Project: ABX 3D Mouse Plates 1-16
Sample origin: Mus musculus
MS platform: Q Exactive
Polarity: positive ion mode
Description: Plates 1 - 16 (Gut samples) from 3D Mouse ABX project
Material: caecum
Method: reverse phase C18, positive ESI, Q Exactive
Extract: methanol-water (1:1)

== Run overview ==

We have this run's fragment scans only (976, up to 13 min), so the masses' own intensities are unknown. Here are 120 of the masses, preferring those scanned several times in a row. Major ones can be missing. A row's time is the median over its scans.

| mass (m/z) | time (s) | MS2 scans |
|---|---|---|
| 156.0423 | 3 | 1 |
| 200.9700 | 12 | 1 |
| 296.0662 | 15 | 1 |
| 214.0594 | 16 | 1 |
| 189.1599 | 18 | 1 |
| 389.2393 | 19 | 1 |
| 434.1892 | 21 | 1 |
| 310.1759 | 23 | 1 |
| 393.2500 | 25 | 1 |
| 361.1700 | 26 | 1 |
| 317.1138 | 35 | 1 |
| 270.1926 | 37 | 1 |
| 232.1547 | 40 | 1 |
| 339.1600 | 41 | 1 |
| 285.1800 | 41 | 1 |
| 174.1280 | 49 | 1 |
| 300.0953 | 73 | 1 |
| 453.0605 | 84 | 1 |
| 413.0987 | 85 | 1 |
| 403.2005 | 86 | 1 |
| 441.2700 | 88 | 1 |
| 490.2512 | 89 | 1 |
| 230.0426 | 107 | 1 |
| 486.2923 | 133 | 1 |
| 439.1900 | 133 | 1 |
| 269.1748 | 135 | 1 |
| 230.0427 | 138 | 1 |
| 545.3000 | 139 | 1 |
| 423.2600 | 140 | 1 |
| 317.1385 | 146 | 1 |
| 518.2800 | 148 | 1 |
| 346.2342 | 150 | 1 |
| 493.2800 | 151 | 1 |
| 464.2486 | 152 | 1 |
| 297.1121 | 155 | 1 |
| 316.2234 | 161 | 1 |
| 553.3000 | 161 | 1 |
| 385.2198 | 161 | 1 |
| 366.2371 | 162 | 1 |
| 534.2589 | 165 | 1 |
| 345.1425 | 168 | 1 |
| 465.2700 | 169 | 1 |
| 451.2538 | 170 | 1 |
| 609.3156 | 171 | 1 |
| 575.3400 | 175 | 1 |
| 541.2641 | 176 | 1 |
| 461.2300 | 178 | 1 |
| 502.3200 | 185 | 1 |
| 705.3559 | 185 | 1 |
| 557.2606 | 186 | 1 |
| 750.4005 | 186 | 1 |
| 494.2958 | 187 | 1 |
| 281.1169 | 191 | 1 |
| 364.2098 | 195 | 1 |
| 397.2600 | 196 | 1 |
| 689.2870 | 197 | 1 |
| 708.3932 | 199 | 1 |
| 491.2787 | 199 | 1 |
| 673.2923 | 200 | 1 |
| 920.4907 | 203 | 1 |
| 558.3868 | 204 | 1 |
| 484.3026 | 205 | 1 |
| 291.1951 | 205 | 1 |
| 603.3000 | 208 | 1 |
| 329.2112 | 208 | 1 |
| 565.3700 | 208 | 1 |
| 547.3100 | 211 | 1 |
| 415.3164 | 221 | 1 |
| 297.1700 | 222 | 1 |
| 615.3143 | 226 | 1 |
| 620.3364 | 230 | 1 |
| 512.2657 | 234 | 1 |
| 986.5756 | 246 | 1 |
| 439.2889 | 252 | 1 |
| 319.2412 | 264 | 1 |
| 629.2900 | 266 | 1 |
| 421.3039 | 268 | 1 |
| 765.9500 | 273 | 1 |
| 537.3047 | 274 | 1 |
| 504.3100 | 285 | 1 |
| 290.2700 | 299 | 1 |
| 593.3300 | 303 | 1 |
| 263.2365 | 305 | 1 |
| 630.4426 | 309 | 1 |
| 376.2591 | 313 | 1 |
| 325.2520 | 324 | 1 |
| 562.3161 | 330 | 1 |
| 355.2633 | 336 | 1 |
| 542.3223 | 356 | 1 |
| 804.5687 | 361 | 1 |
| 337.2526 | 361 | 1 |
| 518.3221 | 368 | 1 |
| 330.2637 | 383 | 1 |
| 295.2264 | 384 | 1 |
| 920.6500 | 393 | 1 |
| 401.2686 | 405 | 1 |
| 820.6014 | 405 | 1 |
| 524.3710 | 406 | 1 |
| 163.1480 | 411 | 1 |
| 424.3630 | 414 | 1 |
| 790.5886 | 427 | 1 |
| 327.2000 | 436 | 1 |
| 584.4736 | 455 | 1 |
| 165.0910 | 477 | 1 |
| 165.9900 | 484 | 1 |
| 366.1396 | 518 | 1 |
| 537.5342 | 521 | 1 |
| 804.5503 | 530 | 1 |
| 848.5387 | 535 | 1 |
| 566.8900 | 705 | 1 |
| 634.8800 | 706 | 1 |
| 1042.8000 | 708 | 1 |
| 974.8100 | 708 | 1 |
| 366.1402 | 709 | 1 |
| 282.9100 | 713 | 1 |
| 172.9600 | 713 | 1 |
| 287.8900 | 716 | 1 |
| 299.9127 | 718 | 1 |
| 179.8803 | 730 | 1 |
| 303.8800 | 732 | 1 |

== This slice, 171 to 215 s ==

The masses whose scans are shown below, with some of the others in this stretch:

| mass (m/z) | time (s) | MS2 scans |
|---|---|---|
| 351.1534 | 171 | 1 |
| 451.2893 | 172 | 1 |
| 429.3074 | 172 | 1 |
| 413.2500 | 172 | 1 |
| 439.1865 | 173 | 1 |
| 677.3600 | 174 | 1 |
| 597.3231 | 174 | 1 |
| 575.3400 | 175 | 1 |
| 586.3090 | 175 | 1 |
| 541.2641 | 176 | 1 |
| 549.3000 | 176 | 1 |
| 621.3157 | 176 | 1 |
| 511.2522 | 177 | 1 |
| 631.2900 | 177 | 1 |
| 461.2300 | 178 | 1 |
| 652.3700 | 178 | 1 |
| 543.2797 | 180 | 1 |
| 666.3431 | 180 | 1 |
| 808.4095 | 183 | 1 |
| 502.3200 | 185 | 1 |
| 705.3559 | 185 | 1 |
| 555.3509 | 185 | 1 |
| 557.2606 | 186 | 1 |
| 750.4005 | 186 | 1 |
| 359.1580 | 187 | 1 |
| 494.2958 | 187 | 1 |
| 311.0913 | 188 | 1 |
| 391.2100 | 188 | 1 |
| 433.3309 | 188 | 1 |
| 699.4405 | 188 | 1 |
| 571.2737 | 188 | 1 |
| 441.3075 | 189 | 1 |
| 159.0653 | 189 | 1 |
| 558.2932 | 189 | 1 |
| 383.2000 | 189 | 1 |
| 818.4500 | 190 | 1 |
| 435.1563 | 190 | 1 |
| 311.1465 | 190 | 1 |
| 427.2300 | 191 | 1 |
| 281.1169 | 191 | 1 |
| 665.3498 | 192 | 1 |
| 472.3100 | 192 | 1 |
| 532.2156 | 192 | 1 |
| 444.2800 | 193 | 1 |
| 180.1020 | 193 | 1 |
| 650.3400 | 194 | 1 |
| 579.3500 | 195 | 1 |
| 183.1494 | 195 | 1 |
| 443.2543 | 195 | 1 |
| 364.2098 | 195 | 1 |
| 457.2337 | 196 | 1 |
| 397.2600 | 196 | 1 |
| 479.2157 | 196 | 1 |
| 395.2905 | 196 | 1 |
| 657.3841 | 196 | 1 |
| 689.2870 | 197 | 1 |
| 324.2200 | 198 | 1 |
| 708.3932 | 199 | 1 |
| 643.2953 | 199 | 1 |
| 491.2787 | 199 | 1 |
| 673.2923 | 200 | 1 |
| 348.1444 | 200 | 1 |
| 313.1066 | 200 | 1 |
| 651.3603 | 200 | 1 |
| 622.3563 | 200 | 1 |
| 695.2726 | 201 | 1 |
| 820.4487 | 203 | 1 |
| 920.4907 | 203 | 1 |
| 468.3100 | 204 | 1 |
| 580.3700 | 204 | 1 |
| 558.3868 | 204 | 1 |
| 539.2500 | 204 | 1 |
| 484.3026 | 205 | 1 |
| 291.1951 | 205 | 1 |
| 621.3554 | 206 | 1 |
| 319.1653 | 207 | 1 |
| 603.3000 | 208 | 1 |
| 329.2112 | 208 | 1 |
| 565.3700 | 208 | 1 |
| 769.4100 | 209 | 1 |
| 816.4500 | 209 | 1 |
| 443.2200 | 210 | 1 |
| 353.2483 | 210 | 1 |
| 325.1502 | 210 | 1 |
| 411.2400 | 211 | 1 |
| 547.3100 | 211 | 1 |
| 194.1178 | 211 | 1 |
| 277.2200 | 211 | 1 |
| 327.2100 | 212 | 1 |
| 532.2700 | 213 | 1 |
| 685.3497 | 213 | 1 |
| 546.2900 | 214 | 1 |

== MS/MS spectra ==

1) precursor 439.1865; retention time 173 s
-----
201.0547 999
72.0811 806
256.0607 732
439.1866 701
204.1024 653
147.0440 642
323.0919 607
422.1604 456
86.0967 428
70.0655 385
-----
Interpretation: Ion C24H27N2O6+, likely [M+H]+ of C24H26N2O6; structure open.
Fragment ions:
  439.1866 = C24H27N2O6+ (precursor)
  422.1604 = C24H24NO6+
  323.0919 = C19H15O5+
  256.0607 = C14H10NO4+
  204.1024 = C12H14NO2+
  201.0547 = C12H9O3+
  147.0440 = C9H7O2+
  86.0967 = C5H12N+
  72.0811 = C4H10N+
  70.0655 = C4H8N+

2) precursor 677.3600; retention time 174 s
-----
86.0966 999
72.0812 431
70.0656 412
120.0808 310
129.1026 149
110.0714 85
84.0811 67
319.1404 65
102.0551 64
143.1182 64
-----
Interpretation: Fragments with one fitting formula: 143.1182 C7H15N2O+, 129.1026 C6H13N2O+, 120.0808 C8H10N+, 102.0551 C4H8NO2+, 86.0966 C5H12N+, 84.0811 C5H10N+, 72.0812 C4H10N+, 70.0656 C4H8N+.

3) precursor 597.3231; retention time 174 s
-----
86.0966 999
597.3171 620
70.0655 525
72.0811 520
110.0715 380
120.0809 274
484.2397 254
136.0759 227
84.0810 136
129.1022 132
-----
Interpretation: Fragments with one fitting formula: 120.0809 C8H10N+, 86.0966 C5H12N+, 84.0810 C5H10N+, 72.0811 C4H10N+, 70.0655 C4H8N+.

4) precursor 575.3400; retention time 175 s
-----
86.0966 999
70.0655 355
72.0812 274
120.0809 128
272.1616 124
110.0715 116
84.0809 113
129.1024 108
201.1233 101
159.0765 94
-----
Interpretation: Tentative composition C25H47N6O9+.
Fragment ions:
  272.1616 = C12H22N3O4+
  201.1233 = C9H17N2O3+
  159.0765 = C6H11N2O3+
  129.1024 = C6H13N2O+
  120.0809 = C8H10N+
  110.0715 = C5H8N3+
  86.0966 = C5H12N+
  84.0809 = C5H10N+
  72.0812 = C4H10N+
  70.0655 = C4H8N+

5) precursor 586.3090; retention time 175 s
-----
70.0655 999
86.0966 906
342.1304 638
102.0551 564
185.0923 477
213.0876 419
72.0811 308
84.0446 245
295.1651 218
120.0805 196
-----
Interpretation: [M+H]+ of C26H43N5O10; a weak lead is CCC(C)C(NC(=O)C(CC(=O)O)NC(=O)C(NC(=O)C1CCCN1C(=O)C(N)CCC(=O)O)C(C)CC)C(=O)O or something close to it. Likely class: Polypeptides.
Fragment ions:
  342.1304 = C14H20N3O7+
  295.1651 = C15H23N2O4+
  213.0876 = C9H13N2O4+
  185.0923 = C8H13N2O3+
  120.0805 = C8H10N+
  102.0551 = C4H8NO2+
  86.0966 = C5H12N+
  84.0446 = C4H6NO+
  72.0811 = C4H10N+
  70.0655 = C4H8N+

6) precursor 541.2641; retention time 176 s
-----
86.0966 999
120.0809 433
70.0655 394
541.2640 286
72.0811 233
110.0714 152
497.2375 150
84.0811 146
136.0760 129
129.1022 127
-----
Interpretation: Tentative composition C26H38N4NaO7+. Another ion of the same compound would help confirm this.
Fragment ions:
  541.2640 = C26H38N4NaO7+ (precursor)
  136.0760 = C8H10NO+
  129.1022 = C6H13N2O+
  120.0809 = C8H10N+
  110.0714 = C5H8N3+
  86.0966 = C5H12N+
  84.0811 = C5H10N+
  72.0811 = C4H10N+
  70.0655 = C4H8N+

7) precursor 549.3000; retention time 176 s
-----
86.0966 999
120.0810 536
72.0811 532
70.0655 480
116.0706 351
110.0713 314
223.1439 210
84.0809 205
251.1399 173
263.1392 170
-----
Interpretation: Fragments with one fitting formula: 120.0810 C8H10N+, 116.0706 C5H10NO2+, 110.0713 C5H8N3+, 86.0966 C5H12N+, 84.0809 C5H10N+, 72.0811 C4H10N+, 70.0655 C4H8N+.

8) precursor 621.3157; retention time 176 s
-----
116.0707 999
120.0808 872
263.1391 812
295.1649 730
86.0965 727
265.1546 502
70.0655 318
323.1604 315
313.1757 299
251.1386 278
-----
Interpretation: Ion C30H45N4O10+, likely [M+H]+ of C30H44N4O10; structure open.
Fragment ions:
  323.1604 = C16H23N2O5+
  313.1757 = C15H25N2O5+
  295.1649 = C15H23N2O4+
  265.1546 = C14H21N2O3+
  263.1391 = C14H19N2O3+
  251.1386 = C13H19N2O3+
  120.0808 = C8H10N+
  116.0707 = C5H10NO2+
  86.0965 = C5H12N+
  70.0655 = C4H8N+

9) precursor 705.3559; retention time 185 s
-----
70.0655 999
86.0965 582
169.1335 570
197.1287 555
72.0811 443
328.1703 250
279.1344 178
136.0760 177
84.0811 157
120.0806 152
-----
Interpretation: Fragments with one fitting formula: 136.0760 C8H10NO+, 120.0806 C8H10N+, 86.0965 C5H12N+, 84.0811 C5H10N+, 72.0811 C4H10N+, 70.0655 C4H8N+.

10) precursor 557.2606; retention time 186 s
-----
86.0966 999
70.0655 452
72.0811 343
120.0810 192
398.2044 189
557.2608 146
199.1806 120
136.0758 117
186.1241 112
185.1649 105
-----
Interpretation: Ion C28H37N4O8+, likely [M+H]+ of C28H36N4O8; structure open. Likely class: Polypeptides. This scan alone may not settle the call.
Fragment ions:
  557.2608 = C28H37N4O8+ (precursor)
  398.2044 = C19H30N2O7+•
  199.1806 = C11H23N2O+
  186.1241 = C8H16N3O2+
  185.1649 = C10H21N2O+
  136.0758 = C8H10NO+
  120.0810 = C8H10N+
  86.0966 = C5H12N+
  72.0811 = C4H10N+
  70.0655 = C4H8N+
Chance of each structure for C28H36N4O8 [M+H]+:
  0.16 CC(C)C(NC(=O)C(N)CCC(=O)O)C(=O)NC(Cc1ccc(O)cc1)C(=O)NC(Cc1ccccc1)C(=O)O (in silico)
  0.84 something else

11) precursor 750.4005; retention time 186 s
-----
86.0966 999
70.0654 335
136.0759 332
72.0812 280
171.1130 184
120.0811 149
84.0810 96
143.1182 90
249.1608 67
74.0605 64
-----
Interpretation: Fragments with one fitting formula: 143.1182 C7H15N2O+, 120.0811 C8H10N+, 86.0966 C5H12N+, 84.0810 C5H10N+, 74.0605 C3H8NO+, 72.0812 C4H10N+, 70.0654 C4H8N+. Tentative formulas, best first: C34H60N3O15+ 0.10.

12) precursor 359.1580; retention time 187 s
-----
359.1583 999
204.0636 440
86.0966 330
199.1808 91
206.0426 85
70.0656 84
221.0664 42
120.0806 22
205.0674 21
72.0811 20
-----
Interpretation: Ion C17H24N2NaO5+, likely [M+Na]+ of C17H24N2O5; structure open.
Fragment ions:
  359.1583 = C17H24N2NaO5+ (precursor)
  206.0426 = C8H9NNaO4+
  204.0636 = C9H11NNaO3+
  120.0806 = C8H10N+
  86.0966 = C5H12N+
  72.0811 = C4H10N+
  70.0656 = C4H8N+

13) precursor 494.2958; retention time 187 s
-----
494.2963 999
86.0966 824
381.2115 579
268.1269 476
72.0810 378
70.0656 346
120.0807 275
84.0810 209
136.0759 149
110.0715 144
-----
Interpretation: Ion C22H41N5NaO6+, likely [M+Na]+ of C22H41N5O6; structure open. Likely class: Carboxylic acids and derivatives. Another ion of the same compound would help confirm this.
Fragment ions:
  494.2963 = C22H41N5NaO6+ (precursor)
  381.2115 = C16H30N4NaO5+
  136.0759 = C8H10NO+
  120.0807 = C8H10N+
  110.0715 = C5H8N3+
  86.0966 = C5H12N+
  84.0810 = C5H10N+
  72.0810 = C4H10N+
  70.0656 = C4H8N+

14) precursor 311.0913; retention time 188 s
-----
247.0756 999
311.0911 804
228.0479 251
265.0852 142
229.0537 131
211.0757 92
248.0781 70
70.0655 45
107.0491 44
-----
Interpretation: Ion C18H15O5+, likely [M+H]+ of C18H14O5; structure open.
Fragment ions:
  311.0911 = C18H15O5+ (precursor)
  265.0852 = C17H13O3+
  247.0756 = C17H11O2+
  211.0757 = C14H11O2+
  107.0491 = C7H7O+

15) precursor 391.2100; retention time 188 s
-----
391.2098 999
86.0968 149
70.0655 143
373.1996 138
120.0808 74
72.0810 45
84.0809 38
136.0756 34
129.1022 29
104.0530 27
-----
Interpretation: Neutral losses: H2O to 373.1996. Fragments with one fitting formula: 120.0808 C8H10N+, 86.0968 C5H12N+, 84.0809 C5H10N+, 72.0810 C4H10N+, 70.0655 C4H8N+.

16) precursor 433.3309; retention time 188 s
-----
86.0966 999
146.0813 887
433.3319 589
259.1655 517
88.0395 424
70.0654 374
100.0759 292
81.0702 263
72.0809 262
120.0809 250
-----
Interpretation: Fragments with one fitting formula: 146.0813 C6H12NO3+, 120.0809 C8H10N+, 100.0759 C5H10NO+, 88.0395 C3H6NO2+, 86.0966 C5H12N+, 81.0702 C6H9+, 72.0809 C4H10N+, 70.0654 C4H8N+.

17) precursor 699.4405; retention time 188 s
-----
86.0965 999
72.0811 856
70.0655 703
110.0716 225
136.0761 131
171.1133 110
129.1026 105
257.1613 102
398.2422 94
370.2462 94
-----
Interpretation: Fragments with one fitting formula: 136.0761 C8H10NO+, 129.1026 C6H13N2O+, 86.0965 C5H12N+, 72.0811 C4H10N+, 70.0655 C4H8N+.

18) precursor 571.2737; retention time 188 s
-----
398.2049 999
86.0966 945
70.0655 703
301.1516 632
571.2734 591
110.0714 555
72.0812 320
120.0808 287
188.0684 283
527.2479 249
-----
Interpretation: Tentative composition C27H40N4NaO8+. Another ion of the same compound would help confirm this.
Fragment ions:
  571.2734 = C27H40N4NaO8+ (precursor)
  398.2049 = C20H29N3NaO4+
  188.0684 = C9H11NNaO2+
  120.0808 = C8H10N+
  110.0714 = C5H8N3+
  86.0966 = C5H12N+
  72.0812 = C4H10N+
  70.0655 = C4H8N+

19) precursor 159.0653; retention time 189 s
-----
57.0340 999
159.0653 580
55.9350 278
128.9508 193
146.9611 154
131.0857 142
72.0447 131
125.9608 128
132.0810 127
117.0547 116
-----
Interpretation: The ion is C7H11O4+. This scan alone may not settle the call.

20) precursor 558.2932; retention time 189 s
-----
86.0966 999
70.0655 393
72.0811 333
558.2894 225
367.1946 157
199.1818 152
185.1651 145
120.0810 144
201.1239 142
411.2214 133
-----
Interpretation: Tentative composition C26H41N5NaO7+. Another ion of the same compound would help confirm this.
Fragment ions:
  558.2894 = C26H41N5NaO7+ (precursor)
  411.2214 = C17H32N4NaO6+
  367.1946 = C15H28N4NaO5+
  201.1239 = C9H17N2O3+
  199.1818 = C11H23N2O+
  185.1651 = C10H21N2O+
  120.0810 = C8H10N+
  86.0966 = C5H12N+
  72.0811 = C4H10N+
  70.0655 = C4H8N+

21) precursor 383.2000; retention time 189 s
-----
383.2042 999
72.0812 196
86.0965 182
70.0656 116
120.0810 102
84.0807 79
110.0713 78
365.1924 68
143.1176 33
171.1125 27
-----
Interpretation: Fragments with one fitting formula: 120.0810 C8H10N+, 110.0713 C5H8N3+, 86.0965 C5H12N+, 84.0807 C5H10N+, 72.0812 C4H10N+, 70.0656 C4H8N+.

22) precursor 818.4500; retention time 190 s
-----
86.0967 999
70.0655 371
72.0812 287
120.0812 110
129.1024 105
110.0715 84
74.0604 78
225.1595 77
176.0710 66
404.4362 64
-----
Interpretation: Fragments with one fitting formula: 120.0812 C8H10N+, 86.0967 C5H12N+, 74.0604 C3H8NO+, 72.0812 C4H10N+, 70.0655 C4H8N+.

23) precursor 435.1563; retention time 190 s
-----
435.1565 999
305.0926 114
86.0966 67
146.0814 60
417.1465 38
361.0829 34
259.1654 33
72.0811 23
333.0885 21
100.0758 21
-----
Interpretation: Ion C19H28N2NaO6S+, likely [M+Na]+ of C19H28N2O6S; structure open. This scan alone may not settle the call.
Fragment ions:
  435.1565 = C19H28N2NaO6S+ (precursor)
  417.1465 = C19H26N2NaO5S+
  361.0829 = C15H18N2NaO5S+
  333.0885 = C14H18N2NaO4S+
  305.0926 = C13H18N2NaO3S+
  259.1654 = C12H23N2O4+
  146.0814 = C6H12NO3+
  100.0758 = C5H10NO+
  86.0966 = C5H12N+
  72.0811 = C4H10N+
Chance of each structure for C19H28N2O6S [M+Na]+:
  0.13 CC(C)(CO)C(O)C(=O)NCCC(=O)NCCSC(=O)C(O)c1ccccc1 (in silico)
  0.04 CC(C)(CO)C(O)C(=O)NCCC(=O)NCCSC(=O)Cc1ccc(O)cc1 (in silico)
  0.83 something else

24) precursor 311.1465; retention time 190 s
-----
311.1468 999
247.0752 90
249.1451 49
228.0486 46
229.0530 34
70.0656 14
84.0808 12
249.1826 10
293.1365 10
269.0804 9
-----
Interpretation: Neutral losses: H2O to 293.1365. Fragments with one fitting formula: 84.0808 C5H10N+, 70.0656 C4H8N+.

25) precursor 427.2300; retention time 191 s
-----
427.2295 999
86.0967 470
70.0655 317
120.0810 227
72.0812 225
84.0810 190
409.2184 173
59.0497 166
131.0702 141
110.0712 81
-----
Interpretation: Fragments with one fitting formula: 120.0810 C8H10N+, 110.0712 C5H8N3+, 86.0967 C5H12N+, 84.0810 C5H10N+, 72.0812 C4H10N+, 70.0655 C4H8N+, 59.0497 C3H7O+. Tentative formulas, best first: C18H31N6O6+ 0.34.

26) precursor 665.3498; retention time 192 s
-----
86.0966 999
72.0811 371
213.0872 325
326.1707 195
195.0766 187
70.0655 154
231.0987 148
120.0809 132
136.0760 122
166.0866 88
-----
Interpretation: Tentative composition C31H49N6O10+.
Fragment ions:
  326.1707 = C15H24N3O5+
  213.0872 = C9H13N2O4+
  195.0766 = C9H11N2O3+
  166.0866 = C9H12NO2+
  136.0760 = C8H10NO+
  120.0809 = C8H10N+
  86.0966 = C5H12N+
  72.0811 = C4H10N+
  70.0655 = C4H8N+

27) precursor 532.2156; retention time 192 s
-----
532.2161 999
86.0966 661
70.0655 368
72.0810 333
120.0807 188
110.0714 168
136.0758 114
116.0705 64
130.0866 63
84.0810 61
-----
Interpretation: Fragments with one fitting formula: 130.0866 C6H12NO2+, 120.0807 C8H10N+, 116.0705 C5H10NO2+, 86.0966 C5H12N+, 84.0810 C5H10N+, 72.0810 C4H10N+, 70.0655 C4H8N+.

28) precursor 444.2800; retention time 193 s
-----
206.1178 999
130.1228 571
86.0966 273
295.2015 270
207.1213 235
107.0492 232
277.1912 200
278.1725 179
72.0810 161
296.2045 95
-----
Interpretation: Fragments with one fitting formula: 86.0966 C5H12N+, 72.0810 C4H10N+.

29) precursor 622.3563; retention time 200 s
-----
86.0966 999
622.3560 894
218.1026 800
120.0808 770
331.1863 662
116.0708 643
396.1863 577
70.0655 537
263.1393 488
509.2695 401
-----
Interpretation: Fragments with one fitting formula: 120.0808 C8H10N+, 116.0708 C5H10NO2+, 86.0966 C5H12N+, 70.0655 C4H8N+.

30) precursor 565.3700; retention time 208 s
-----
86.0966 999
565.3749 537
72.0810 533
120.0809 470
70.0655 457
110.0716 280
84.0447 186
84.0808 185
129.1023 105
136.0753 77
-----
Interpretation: Tentative composition C28H49N6O6+. Another ion of the same compound would help confirm this.
Fragment ions:
  565.3749 = C28H49N6O6+ (precursor)
  136.0753 = C8H10NO+
  129.1023 = C6H13N2O+
  120.0809 = C8H10N+
  110.0716 = C5H8N3+
  86.0966 = C5H12N+
  84.0808 = C5H10N+
  84.0447 = C4H6NO+
  72.0810 = C4H10N+
  70.0655 = C4H8N+

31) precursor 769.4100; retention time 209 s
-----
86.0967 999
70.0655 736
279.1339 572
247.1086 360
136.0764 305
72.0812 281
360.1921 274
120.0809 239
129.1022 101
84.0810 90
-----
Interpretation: Fragments with one fitting formula: 136.0764 C8H10NO+, 120.0809 C8H10N+, 86.0967 C5H12N+, 84.0810 C5H10N+, 72.0812 C4H10N+, 70.0655 C4H8N+.

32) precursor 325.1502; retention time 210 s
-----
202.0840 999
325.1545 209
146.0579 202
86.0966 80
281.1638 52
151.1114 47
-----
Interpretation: Tentative composition C17H22N2NaO3+. This scan alone may not settle the call.
Fragment ions:
  325.1545 = C17H22N2NaO3+ (precursor)
  281.1638 = C16H22N2NaO+
  202.0840 = C10H13NNaO2+
  151.1114 = C10H15O+
  146.0579 = C7H9NNaO+
  86.0966 = C5H12N+

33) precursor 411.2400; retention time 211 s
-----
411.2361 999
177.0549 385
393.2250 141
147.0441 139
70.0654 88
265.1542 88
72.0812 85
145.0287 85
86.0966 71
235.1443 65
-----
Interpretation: Fragments with one fitting formula: 86.0966 C5H12N+, 72.0812 C4H10N+, 70.0654 C4H8N+.

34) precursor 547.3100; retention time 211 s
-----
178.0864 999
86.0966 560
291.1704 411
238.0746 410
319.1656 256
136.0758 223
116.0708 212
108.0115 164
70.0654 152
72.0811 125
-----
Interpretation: Ion C28H43N4O7+, likely [M+H]+ of C28H42N4O7; structure open. This scan alone may not settle the call.
Fragment ions:
  319.1656 = C17H23N2O4+
  291.1704 = C16H23N2O3+
  238.0746 = C14H10N2O2+•
  178.0864 = C10H12NO2+
  136.0758 = C8H10NO+
  116.0708 = C5H10NO2+
  86.0966 = C5H12N+
  72.0811 = C4H10N+
  70.0654 = C4H8N+

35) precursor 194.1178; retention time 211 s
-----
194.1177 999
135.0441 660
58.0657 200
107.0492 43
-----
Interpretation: Tentatively (4-carboxyphenyl)methyl-trimethylazanium, C[N+](C)(C)Cc1ccc(C(=O)O)cc1 (C11H16NO2, [M]+).
Fragment ions:
  194.1177 = C11H16NO2+ (precursor)
  135.0441 = C8H7O2+
  107.0492 = C7H7O+
  58.0657 = C3H8N+
Chance of each structure for C11H16NO2 [M]+:
  0.57 (4-carboxyphenyl)methyl-trimethylazanium, C[N+](C)(C)Cc1ccc(C(=O)O)cc1
  0.06 (3-carboxyphenyl)methyl-trimethylazanium, C[N+](C)(C)Cc1cccc(C(=O)O)c1
  0.37 something else

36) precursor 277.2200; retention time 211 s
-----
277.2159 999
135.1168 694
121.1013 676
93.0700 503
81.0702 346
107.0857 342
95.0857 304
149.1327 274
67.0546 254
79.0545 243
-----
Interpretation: Fragments with one fitting formula: 67.0546 C5H7+. Tentative formulas, best first: C15H33O2S+ 0.12.

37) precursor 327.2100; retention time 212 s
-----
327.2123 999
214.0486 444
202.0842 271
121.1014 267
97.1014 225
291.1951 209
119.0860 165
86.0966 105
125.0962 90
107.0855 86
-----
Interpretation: Tentative composition C17H31N2O2S+. This scan alone may not settle the call.
Fragment ions:
  327.2123 = C17H31N2O2S+ (precursor)
  125.0962 = C8H13O+
  121.1014 = C9H13+
  119.0860 = C9H11+
  107.0855 = C8H11+
  97.1014 = C7H13+
  86.0966 = C5H12N+

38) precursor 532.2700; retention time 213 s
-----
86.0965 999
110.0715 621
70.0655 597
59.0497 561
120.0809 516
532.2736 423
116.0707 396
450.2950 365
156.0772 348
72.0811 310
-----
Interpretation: Fragments with one fitting formula: 120.0809 C8H10N+, 116.0707 C5H10NO2+, 86.0965 C5H12N+, 72.0811 C4H10N+, 70.0655 C4H8N+, 59.0497 C3H7O+.

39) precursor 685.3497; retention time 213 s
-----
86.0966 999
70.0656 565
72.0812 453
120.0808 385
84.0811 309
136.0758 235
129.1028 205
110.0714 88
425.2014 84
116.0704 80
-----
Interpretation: Fragments with one fitting formula: 129.1028 C6H13N2O+, 120.0808 C8H10N+, 116.0704 C5H10NO2+, 86.0966 C5H12N+, 84.0811 C5H10N+, 72.0812 C4H10N+, 70.0656 C4H8N+.

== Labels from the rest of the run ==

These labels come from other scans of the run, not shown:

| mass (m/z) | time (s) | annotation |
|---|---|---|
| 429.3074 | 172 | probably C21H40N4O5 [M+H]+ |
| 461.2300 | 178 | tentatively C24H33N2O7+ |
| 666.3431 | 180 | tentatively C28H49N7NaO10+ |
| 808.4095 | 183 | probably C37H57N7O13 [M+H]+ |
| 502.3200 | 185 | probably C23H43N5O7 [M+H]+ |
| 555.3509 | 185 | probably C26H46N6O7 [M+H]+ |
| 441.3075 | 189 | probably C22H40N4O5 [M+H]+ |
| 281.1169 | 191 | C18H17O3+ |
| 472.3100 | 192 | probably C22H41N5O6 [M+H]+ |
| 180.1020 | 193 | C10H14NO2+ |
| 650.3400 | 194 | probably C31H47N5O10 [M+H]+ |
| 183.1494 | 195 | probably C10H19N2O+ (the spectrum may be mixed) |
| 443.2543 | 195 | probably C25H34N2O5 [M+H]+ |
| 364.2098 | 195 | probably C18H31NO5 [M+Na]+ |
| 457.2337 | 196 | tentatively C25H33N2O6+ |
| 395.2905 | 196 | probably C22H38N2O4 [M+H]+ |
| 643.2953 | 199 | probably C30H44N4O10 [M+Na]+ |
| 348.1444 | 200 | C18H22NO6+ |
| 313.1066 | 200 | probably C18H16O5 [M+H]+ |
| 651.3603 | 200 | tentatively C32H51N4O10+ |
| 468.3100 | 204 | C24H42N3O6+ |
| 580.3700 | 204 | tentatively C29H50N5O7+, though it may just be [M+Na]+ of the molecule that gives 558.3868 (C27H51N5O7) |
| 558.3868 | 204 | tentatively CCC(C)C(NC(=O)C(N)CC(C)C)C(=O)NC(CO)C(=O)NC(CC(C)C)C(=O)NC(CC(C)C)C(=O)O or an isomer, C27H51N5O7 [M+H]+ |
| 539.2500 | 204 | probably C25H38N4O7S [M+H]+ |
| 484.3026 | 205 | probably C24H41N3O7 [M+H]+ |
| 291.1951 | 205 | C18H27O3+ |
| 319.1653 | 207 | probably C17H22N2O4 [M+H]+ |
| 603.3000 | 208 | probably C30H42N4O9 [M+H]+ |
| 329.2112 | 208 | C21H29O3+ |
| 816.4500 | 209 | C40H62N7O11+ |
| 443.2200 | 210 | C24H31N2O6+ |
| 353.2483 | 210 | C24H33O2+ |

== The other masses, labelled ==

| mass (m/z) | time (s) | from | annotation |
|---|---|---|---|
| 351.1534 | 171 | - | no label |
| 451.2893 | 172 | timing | probably [M+Na]+ of the molecule that gives 429.3074 (C21H40N4O5) |
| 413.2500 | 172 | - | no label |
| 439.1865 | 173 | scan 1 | probably C24H26N2O6 [M+H]+ |
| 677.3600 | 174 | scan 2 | no label |
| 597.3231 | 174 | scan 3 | no label |
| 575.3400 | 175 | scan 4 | tentatively C25H47N6O9+ |
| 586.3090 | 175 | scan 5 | tentatively CCC(C)C(NC(=O)C(CC(=O)O)NC(=O)C(NC(=O)C1CCCN1C(=O)C(N)CCC(=O)O)C(C)CC)C(=O)O or an isomer, C26H43N5O10 [M+H]+ |
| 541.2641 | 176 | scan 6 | tentatively C26H38N4NaO7+ |
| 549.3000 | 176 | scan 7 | no label |
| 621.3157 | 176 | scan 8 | probably C30H44N4O10 [M+H]+ |
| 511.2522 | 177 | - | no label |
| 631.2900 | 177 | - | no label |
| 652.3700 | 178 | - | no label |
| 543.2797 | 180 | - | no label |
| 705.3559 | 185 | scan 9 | no label |
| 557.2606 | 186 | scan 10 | probably C28H36N4O8 [M+H]+ |
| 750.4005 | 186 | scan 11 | no label |
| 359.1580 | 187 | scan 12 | probably C17H24N2O5 [M+Na]+ |
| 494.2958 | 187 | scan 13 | probably C22H41N5O6 [M+Na]+ |
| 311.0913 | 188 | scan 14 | probably C18H14O5 [M+H]+ |
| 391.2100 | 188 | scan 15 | no label |
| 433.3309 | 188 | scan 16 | no label |
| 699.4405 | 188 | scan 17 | no label |
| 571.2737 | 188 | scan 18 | tentatively C27H40N4NaO8+ |
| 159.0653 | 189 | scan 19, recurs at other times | probably C7H11O4+ (perhaps background, or a peak's tail) |
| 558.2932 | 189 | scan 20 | tentatively C26H41N5NaO7+ |
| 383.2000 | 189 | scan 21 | no label |
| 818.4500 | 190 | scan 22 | no label |
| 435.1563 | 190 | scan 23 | probably C19H28N2O6S [M+Na]+ |
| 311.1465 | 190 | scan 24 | no label |
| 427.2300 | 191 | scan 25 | no label |
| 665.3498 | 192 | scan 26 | tentatively C31H49N6O10+ |
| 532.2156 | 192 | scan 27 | no label |
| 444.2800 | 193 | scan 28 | no label |
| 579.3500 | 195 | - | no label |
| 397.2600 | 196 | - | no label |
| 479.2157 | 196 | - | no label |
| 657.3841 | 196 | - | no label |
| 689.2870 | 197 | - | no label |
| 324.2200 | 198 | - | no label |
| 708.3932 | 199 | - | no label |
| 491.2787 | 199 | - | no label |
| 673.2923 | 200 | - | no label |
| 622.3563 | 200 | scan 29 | no label |
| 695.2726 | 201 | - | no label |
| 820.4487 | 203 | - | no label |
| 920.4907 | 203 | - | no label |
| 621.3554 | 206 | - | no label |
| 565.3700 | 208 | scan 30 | tentatively C28H49N6O6+ |
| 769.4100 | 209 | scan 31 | no label |
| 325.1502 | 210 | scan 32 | tentatively C17H22N2NaO3+ |
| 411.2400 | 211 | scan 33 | no label |
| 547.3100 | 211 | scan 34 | probably C28H42N4O7 [M+H]+ |
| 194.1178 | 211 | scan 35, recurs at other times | tentatively (4-carboxyphenyl)methyl-trimethylazanium, C11H16NO2 [M]+, usually a lab contaminant (perhaps background, or a peak's tail) |
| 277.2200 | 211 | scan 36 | no label |
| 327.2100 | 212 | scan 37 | tentatively C17H31N2O2S+ |
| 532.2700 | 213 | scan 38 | no label |
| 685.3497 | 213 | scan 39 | no label |
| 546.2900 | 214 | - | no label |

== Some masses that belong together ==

- At 172 s, 2 masses probably come from one molecule, C21H40N4O5: 429.3074 [M+H]+ and 451.2893 [M+Na]+.